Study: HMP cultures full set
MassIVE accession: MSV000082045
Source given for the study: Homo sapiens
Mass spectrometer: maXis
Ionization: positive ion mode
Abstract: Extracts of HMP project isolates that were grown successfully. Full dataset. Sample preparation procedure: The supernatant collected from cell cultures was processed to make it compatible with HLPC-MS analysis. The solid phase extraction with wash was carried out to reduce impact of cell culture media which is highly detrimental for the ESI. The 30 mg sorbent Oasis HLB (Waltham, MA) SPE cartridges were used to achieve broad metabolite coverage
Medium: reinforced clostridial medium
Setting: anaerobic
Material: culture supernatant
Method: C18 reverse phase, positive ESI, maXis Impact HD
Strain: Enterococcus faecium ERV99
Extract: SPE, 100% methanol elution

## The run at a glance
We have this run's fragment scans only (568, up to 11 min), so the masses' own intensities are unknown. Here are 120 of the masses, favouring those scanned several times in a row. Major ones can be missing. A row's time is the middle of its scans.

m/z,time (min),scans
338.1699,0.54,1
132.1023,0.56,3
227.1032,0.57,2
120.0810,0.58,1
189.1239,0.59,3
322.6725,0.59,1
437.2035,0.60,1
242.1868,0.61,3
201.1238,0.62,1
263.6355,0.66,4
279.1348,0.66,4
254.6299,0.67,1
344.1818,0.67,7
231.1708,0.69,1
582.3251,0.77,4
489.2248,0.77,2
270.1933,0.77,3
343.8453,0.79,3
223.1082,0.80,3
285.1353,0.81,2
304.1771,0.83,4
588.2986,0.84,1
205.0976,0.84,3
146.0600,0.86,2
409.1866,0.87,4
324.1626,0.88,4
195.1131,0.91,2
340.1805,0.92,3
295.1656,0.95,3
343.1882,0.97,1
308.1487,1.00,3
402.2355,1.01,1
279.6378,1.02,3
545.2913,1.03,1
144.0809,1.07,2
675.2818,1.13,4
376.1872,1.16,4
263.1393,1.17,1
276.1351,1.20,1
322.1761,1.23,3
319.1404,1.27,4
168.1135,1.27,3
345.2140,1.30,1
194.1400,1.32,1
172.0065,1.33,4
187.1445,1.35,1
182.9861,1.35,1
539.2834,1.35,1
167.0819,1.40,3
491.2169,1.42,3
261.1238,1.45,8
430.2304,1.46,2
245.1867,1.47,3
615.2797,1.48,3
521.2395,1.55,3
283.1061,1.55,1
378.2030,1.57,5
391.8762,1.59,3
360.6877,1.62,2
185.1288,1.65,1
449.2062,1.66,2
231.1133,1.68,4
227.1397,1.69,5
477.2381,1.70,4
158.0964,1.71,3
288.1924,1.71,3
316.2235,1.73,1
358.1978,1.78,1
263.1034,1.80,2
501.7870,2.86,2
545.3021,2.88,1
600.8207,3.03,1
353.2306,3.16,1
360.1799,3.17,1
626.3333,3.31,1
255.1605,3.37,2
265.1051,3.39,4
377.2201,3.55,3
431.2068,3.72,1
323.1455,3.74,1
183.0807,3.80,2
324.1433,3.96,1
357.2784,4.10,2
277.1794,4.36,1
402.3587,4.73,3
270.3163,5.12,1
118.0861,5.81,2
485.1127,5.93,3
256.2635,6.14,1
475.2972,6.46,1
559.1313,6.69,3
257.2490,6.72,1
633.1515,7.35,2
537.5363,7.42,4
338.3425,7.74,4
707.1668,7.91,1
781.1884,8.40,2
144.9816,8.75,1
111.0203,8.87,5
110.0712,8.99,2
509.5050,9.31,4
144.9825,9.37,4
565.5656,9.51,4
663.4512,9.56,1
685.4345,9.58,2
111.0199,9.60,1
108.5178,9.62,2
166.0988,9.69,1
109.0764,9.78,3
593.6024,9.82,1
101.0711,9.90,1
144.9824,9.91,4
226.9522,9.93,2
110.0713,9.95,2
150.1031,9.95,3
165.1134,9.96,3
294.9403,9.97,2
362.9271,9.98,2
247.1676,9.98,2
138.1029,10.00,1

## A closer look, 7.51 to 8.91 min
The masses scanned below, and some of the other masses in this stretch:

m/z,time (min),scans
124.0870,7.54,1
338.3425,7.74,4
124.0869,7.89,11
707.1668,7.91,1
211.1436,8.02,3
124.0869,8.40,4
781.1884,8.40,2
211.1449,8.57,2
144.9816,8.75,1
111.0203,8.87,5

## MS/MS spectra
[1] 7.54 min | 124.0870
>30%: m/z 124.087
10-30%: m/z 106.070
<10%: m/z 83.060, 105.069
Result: Ion formula C6H10N3+; adduct and structure open. A better scan would help confirm this.

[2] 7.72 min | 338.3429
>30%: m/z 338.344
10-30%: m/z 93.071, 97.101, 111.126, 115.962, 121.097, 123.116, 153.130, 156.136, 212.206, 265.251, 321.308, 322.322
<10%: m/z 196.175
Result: Low-mass fragments fit 97.101 C7H13+, 93.071 C7H9+. No formula scored well. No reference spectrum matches.

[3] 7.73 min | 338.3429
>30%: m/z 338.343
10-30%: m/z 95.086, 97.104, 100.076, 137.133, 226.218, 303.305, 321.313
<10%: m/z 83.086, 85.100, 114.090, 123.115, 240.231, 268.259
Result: Likely the lipid FA 22:1 amide (C22H43NO, [M+H]+).

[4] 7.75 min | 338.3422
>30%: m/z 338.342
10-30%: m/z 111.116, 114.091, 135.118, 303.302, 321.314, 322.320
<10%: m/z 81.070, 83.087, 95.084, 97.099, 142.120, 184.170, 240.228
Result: Ion C22H44NO+, likely [M+H]+ of C22H43NO; structure open. A better scan would help confirm this.
Peak formulas, by exact mass: m/z 81.070 C6H9+ | m/z 95.084 C7H11+ | m/z 111.116 C8H15+ | m/z 114.091 C6H12NO+ | m/z 184.170 C11H22NO+ | m/z 303.302 C22H39+ | m/z 321.314 C22H41O+ | m/z 338.342 C22H44NO+ precursor

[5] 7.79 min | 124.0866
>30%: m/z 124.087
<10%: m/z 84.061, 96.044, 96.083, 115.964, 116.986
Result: Ion C6H10N3+, likely [M+H]+ of C6H9N3; structure open.

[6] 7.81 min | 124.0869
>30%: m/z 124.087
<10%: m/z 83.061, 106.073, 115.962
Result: Ion formula C6H10N3+; adduct and structure open.

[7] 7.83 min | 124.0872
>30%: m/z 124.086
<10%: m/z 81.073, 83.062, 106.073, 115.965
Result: Best ion formula, uncertain: C6H10N3+.

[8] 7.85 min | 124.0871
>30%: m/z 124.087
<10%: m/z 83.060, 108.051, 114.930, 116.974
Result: Ion formula C6H10N3+; adduct and structure open.

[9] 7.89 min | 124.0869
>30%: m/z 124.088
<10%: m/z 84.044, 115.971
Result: Ion formula C6H10N3+; adduct and structure open. A better scan would help confirm this.

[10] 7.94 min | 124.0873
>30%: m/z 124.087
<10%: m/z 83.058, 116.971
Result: Ion formula C6H10N3+; adduct and structure open. A better scan would help confirm this.

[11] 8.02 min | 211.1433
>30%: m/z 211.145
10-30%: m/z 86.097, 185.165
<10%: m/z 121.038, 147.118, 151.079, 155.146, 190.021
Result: Ion formula C11H19N2O2+; adduct and structure open. A better scan would help confirm this.

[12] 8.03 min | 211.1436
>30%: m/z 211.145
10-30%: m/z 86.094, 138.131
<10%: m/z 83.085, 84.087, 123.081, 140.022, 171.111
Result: Ion C11H19N2O2+, likely [M+H]+ of C11H18N2O2; structure open.

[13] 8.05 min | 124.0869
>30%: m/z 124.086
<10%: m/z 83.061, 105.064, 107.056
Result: Ion formula C6H10N3+; adduct and structure open.

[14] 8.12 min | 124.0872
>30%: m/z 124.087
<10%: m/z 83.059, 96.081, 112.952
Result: Ion formula C6H10N3+; adduct and structure open.

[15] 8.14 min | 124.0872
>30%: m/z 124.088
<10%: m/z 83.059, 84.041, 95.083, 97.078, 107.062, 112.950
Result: Ion formula C6H10N3+; adduct and structure open.

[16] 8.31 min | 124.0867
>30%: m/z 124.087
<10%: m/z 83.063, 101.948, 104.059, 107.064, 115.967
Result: Ion formula C6H10N3+; adduct and structure open.

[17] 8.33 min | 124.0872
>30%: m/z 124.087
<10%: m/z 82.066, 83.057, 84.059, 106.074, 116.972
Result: Best ion formula, uncertain: C6H10N3+.

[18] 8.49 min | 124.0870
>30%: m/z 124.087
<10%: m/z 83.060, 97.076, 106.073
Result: Ion formula C6H10N3+; adduct and structure open.

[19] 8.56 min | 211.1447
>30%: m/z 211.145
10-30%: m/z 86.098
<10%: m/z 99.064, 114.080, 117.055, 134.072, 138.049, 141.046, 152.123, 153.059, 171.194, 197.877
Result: Ion formula C11H19N2O2+; adduct and structure open. A better scan would help confirm this.

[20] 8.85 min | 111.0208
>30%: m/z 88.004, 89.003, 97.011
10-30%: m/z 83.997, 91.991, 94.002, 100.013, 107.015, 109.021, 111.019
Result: Best ion formula, uncertain: C2H8O3P+. A better scan would help confirm this. Some main peaks are unassigned, so the spectrum may be mixed.

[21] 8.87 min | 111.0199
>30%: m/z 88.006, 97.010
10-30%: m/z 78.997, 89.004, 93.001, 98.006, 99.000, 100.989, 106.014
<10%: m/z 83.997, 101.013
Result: Best ion formula, uncertain: C2H8O3P+. A better scan would help confirm this. Some main peaks are unassigned, so the spectrum may be mixed.

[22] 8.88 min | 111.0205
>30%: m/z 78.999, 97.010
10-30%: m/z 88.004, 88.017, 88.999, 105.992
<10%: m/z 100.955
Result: Best ion formula, uncertain: C2H8O3P+. A better scan would help confirm this. Some main peaks are unassigned, so the spectrum may be mixed.

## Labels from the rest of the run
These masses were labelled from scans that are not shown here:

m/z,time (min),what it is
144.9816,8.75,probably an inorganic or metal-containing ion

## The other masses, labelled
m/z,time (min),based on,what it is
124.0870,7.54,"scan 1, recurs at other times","probably C6H10N3+ (perhaps background, or a peak's tail)"
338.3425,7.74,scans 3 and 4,"likely FA 22:1 amide, C22H43NO [M+H]+, usually a lab contaminant"
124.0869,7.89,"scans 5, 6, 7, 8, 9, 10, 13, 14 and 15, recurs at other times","probably C6H9N3 [M+H]+ (perhaps background, or a peak's tail)"
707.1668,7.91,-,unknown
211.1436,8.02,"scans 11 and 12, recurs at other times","probably C11H18N2O2 [M+H]+ (perhaps background, or a peak's tail)"
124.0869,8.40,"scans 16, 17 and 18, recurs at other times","probably C6H10N3+ (perhaps background, or a peak's tail)"
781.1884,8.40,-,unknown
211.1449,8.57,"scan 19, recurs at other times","probably C11H19N2O2+ (perhaps background, or a peak's tail)"
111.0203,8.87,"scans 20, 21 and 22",tentatively C2H8O3P+ (the spectrum may be mixed)